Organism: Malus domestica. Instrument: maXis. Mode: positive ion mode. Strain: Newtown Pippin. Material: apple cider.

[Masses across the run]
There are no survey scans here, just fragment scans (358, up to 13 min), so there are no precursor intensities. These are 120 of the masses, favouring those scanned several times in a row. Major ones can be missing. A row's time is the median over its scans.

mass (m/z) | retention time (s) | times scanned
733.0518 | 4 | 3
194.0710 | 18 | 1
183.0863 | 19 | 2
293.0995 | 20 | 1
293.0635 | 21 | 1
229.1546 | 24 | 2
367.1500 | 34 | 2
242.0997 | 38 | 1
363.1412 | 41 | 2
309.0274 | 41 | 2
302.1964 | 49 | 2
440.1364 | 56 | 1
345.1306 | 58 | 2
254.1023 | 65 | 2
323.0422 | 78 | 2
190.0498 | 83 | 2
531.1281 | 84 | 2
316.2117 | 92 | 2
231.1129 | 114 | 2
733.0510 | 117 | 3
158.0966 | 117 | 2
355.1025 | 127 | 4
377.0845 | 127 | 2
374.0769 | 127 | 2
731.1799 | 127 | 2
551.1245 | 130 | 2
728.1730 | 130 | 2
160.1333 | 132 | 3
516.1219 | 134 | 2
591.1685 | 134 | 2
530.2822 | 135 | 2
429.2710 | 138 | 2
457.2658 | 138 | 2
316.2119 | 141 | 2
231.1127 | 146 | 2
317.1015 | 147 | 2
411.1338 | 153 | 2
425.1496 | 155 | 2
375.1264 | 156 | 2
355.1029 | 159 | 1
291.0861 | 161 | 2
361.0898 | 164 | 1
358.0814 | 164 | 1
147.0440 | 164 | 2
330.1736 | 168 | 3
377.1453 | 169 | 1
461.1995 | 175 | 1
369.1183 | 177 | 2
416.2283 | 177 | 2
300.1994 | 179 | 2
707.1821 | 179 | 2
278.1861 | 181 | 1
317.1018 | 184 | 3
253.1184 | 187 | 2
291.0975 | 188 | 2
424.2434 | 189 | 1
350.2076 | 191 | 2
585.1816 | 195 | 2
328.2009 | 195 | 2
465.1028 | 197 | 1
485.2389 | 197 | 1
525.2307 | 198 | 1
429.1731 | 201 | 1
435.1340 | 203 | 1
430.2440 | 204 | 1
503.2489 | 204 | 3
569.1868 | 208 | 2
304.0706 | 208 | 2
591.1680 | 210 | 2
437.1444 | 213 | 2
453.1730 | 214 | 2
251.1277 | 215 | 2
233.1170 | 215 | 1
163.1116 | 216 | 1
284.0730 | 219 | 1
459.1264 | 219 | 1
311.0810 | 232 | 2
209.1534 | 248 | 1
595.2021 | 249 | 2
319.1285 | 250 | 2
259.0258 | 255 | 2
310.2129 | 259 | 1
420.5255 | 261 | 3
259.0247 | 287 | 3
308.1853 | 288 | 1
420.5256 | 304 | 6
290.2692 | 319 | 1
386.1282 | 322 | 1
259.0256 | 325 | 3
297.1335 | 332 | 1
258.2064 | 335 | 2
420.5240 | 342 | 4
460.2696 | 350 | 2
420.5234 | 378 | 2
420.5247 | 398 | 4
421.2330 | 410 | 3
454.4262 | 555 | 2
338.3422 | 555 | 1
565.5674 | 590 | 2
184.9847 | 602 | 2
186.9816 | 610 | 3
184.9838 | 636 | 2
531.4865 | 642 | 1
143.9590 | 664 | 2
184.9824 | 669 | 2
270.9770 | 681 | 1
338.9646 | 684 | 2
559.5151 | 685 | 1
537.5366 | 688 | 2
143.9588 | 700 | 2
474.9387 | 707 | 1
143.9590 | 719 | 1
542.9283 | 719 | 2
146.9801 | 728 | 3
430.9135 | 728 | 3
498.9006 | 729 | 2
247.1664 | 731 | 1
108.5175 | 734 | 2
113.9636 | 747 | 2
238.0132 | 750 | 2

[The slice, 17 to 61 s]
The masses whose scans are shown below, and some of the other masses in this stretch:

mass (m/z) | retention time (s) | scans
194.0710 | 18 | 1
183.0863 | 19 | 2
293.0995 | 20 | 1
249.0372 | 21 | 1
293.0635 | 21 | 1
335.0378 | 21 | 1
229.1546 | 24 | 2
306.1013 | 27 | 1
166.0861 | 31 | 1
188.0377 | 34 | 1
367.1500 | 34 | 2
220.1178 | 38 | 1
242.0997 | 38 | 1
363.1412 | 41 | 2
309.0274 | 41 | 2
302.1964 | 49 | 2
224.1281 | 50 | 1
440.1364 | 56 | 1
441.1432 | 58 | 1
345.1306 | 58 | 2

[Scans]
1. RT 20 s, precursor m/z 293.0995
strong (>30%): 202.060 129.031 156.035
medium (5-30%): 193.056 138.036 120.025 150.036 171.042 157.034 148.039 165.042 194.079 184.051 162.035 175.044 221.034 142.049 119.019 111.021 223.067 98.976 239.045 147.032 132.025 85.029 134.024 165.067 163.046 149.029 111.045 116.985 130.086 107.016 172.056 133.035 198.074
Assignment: Fragments with one fitting formula: 142.049 C6H8NO3+, 130.086 C6H12NO2+, 85.029 C4H5O2+.

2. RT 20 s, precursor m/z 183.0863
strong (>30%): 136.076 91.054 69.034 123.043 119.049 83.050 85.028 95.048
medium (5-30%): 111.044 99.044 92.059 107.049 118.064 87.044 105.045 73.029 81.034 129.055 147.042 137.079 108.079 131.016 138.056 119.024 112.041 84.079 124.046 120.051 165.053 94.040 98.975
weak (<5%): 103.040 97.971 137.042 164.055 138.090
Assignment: Ion formula C6H15O6+; adduct and structure open. Some main peaks are unassigned, so the spectrum may be mixed.

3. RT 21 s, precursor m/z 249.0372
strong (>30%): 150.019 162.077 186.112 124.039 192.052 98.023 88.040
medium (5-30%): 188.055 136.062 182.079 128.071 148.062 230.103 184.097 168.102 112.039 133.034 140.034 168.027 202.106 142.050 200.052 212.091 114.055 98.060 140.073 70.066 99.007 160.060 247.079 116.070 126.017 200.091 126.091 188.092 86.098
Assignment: Fragments with one fitting formula: 142.050 C6H8NO3+, 140.034 C6H6NO3+, 116.070 C5H10NO2+, 114.055 C5H8NO2+, 99.007 C4H3O3+, 98.060 C5H8NO+, 88.040 C3H6NO2+.

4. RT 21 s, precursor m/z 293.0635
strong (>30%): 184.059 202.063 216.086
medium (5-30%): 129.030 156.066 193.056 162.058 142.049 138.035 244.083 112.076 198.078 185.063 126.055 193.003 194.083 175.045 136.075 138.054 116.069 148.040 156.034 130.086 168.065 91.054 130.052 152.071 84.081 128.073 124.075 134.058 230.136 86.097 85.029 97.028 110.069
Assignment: Fragments with one fitting formula: 156.066 C7H10NO3+, 142.049 C6H8NO3+, 130.086 C6H12NO2+, 126.055 C6H8NO2+, 112.076 C6H10NO+, 97.028 C5H5O2+, 91.054 C7H7+, 85.029 C4H5O2+, 84.081 C5H10N+.

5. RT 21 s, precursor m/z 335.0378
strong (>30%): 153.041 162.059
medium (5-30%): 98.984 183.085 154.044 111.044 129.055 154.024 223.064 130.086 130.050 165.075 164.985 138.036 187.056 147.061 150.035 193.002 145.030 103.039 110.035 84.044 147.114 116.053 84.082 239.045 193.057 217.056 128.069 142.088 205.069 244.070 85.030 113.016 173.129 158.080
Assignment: Fragments with one fitting formula: 130.050 C5H8NO3+, 129.055 C6H9O3+, 111.044 C6H7O2+, 110.035 C4H4N3O+, 103.039 C4H7O3+, 84.044 C4H6NO+.

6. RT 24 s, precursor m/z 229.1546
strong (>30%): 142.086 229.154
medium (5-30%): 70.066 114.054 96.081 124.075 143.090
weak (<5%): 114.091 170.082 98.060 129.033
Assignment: [M]+ of C11H21N2O3; best candidate, uncertain: Tmap, CC(C(=O)N1CCCC1C(=O)[O-])[N+](C)(C)C.
Peaks: 70.066 C4H8N+; 96.081 C6H10N+; 114.054 C5H8NO2+; 124.075 C7H10NO+; 142.086 C7H12NO2+ (loss of C4H9NO); 229.154 C11H21N2O3+ (precursor)
Candidates, with the chance of each: Tmap, CC(C(=O)N1CCCC1C(=O)[O-])[N+](C)(C)C as [M]+, p=0.68; C[N+](C)(C)CCC(=O)N1CCCC1C(=O)O as [M]+ (in silico), p=0.03; none of these, p=0.29

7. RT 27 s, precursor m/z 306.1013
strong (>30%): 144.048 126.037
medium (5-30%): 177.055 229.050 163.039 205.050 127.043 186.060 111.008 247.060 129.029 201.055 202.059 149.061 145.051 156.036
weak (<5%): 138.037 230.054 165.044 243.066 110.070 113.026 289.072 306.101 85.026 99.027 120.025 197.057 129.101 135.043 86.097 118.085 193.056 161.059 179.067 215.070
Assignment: Likely formula C12H19NO6S ([M+H]+, ion C12H20NO6S+). A better scan would help confirm this.
Peaks: 111.008 C5H3O3+; 126.037 C6H8NS+; 138.037 C7H8NS+; 144.048 C6H10NOS+; 163.039 C9H7O3+; 177.055 C10H9O3+; 201.055 C12H9O3+; 205.050 C11H9O4+; 306.101 C12H20NO6S+ (precursor)
Candidates for C12H19NO6S [M+H]+, with the chance of each: Cc1ncsc1CCOC1OC(CO)C(O)C(O)C1O (in silico), p=0.17; Cc1csc(CCOC2OC(CO)C(O)C(O)C2O)n1, p=0.03; none of these, p=0.80

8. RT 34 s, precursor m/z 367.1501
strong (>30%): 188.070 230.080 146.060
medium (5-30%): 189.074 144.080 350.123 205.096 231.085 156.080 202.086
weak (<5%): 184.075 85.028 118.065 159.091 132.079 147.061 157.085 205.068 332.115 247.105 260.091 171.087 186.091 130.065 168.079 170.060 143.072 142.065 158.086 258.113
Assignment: Likely formula C17H22N2O7 ([M+H]+, ion C17H23N2O7+).
Peaks: 85.028 C4H5O2+; 118.065 C8H8N+; 144.080 C10H10N+; 146.060 C9H8NO+; 156.080 C11H10N+; 184.075 C12H10NO+; 188.070 C11H10NO2+; 202.086 C12H12NO2+; 230.080 C13H12NO3+; 350.123 C17H20NO7+ (loss of NH3)
Candidates for C17H22N2O7 [M+H]+, with the chance of each: Tryptophan 2-C-mannoside, NC(Cc1c(C2OC(CO)C(O)C(O)C2O)[nH]c2ccccc12)C(=O)O, p=0.29; 1-beta-D-Glucopyranosyl-L-tryptophan, NC(Cc1cn(C2OC(CO)C(O)C(O)C2O)c2ccccc12)C(=O)O, p=0.09; NC(Cc1c[nH]c2ccccc12)C(=O)OC1C(O)OC(CO)C(O)C1O, p=0.04; none of these, p=0.58

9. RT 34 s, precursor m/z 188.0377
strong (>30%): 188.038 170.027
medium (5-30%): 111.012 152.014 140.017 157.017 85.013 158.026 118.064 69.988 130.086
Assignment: Likely formula C7H9NO3S ([M+H]+, ion C7H10NO3S+). This spectrum alone may not be enough to confirm it.
Peaks: 111.012 C2H7O3S+ (loss of C5H3N); 140.017 C6H6NOS+ (loss of CH4O2); 170.027 C7H8NO2S+ (loss of H2O); 188.038 C7H10NO3S+ (precursor)
Candidates for C7H9NO3S [M+H]+, with the chance of each: 5-(2-hydroxyethyl)-4-methyl-1,3-thiazole-2-carboxylic acid, Cc1nc(C(=O)O)sc1CCO, p=0.14; none of these, p=0.86

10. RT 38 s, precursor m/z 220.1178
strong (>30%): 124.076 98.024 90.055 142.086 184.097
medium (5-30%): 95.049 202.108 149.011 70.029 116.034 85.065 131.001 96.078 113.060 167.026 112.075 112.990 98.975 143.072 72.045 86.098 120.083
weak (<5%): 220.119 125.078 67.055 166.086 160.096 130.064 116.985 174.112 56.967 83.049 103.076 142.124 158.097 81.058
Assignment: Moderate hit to pantothenic acid, CC(C)(CO)C(O)C(=O)NCCC(=O)O; C9H17NO5 as [M+H]+. The formula is firmer than the structure. (Organooxygen compounds).
Peaks: 70.029 C3H4NO+; 72.045 C3H6NO+; 83.049 C5H7O+; 85.065 C5H9O+; 90.055 C3H8NO2+; 95.049 C6H7O+; 98.024 C4H4NO2+; 113.060 C6H9O2+; 116.034 C4H6NO3+; 124.076 C7H10NO+; 142.086 C7H12NO2+ (loss of C2H6O3); 160.096 C7H14NO3+ (loss of C2H4O2); 184.097 C9H14NO3+ (loss of 2 H2O); 202.108 C9H16NO4+ (loss of H2O); 220.119 C9H18NO5+ (precursor)

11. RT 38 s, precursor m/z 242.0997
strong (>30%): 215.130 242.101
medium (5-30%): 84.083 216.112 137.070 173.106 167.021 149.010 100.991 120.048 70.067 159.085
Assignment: Appears at about the same time as scan 10, and together they fit one molecule, C9H17NO5, as [M+H]+ there and [M+Na]+ here. So this ion is probably C9H17NNaO5+.

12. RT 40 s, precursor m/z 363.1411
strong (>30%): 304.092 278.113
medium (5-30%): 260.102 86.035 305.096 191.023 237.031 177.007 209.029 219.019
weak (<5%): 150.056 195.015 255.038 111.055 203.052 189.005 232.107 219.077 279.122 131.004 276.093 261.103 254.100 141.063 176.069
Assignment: Not annotated.

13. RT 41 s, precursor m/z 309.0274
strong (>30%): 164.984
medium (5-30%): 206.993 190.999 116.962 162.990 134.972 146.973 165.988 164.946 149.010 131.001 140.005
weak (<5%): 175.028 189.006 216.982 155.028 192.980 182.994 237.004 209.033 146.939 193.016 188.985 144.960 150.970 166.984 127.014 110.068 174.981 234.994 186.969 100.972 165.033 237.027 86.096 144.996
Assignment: Reads as metal adduct ion.

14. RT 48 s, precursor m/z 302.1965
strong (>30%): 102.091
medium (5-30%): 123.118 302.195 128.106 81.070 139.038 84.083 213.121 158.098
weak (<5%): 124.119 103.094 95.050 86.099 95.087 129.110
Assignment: Ion formula C15H28NO5+; adduct and structure open. A better scan would help confirm this.
Peaks: 81.070 C6H9+; 102.091 C5H12NO+; 123.118 C9H15+; 128.106 C7H14NO+; 139.038 C7H7O3+; 302.195 C15H28NO5+ (precursor)
Candidates for C15H27NO5 [M+H]+, with the chance of each: CC1(C)CC(OC(=O)CCC(=O)O)CC(C)(C)N1CCO, p=0.12; none of these, p=0.88

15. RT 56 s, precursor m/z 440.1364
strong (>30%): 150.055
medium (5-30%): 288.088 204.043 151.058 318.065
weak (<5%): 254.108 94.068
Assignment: No confident match or formula.

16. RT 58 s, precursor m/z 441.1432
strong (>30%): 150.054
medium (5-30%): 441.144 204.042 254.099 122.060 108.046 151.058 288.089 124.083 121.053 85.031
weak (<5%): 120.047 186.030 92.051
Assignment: [M+H]+ of C18H24N4O7S, probably Cc1cc(C)nc(NS(=O)(=O)c2ccc(NC3OC(CO)C(O)C(O)C3O)cc2)n1. A better scan would help confirm this.
Peaks: 120.047 C4H10NOS+; 122.060 C7H8NO+; 150.054 C8H8NO2+; 441.144 C18H25N4O7S+ (precursor)
Candidates for C18H24N4O7S [M+H]+, with the chance of each: Cc1cc(C)nc(NS(=O)(=O)c2ccc(NC3OC(CO)C(O)C(O)C3O)cc2)n1, p=0.71; none of these, p=0.29

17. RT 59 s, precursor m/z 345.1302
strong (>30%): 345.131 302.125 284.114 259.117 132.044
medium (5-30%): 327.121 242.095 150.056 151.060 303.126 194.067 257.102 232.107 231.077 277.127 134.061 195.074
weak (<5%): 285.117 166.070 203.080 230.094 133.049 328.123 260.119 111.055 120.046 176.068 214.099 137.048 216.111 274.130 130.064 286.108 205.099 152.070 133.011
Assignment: Mass differences fit HNCO to 302.125. Fragments with one fitting formula: 151.060 C5H11O5+.

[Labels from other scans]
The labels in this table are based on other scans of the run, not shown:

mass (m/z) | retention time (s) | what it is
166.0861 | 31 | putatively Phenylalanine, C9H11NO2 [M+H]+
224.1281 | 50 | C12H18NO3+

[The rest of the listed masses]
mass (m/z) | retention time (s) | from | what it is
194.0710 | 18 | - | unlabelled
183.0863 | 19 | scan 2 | probably C6H15O6+ (the spectrum may be mixed)
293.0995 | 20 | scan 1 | unlabelled
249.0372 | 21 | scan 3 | unlabelled
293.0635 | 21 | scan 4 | unlabelled
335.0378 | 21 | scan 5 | unlabelled
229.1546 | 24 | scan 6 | tentatively Tmap, C11H21N2O3 [M]+
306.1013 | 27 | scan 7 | probably C12H19NO6S [M+H]+
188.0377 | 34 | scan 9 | probably C7H9NO3S [M+H]+
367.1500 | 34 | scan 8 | probably C17H22N2O7 [M+H]+
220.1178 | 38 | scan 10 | tentatively pantothenic acid or an isomer, C9H17NO5 [M+H]+
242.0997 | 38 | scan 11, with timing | probably [M+Na]+ of the molecule that gives 220.1178 (tentatively pantothenic acid or an isomer)
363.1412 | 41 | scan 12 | unlabelled
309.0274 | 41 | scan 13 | probably a metal adduct ion
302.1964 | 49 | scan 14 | probably C15H28NO5+
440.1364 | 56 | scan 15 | unlabelled
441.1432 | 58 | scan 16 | likely Cc1cc(C)nc(NS(=O)(=O)c2ccc(NC3OC(CO)C(O)C(O)C3O)cc2)n1, C18H24N4O7S [M+H]+
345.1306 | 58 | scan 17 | unlabelled

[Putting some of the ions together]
- At 38 s, 2 masses probably come from one molecule, tentatively pantothenic acid or an isomer (C9H17NO5): 220.1178 [M+H]+ and 242.0997 [M+Na]+.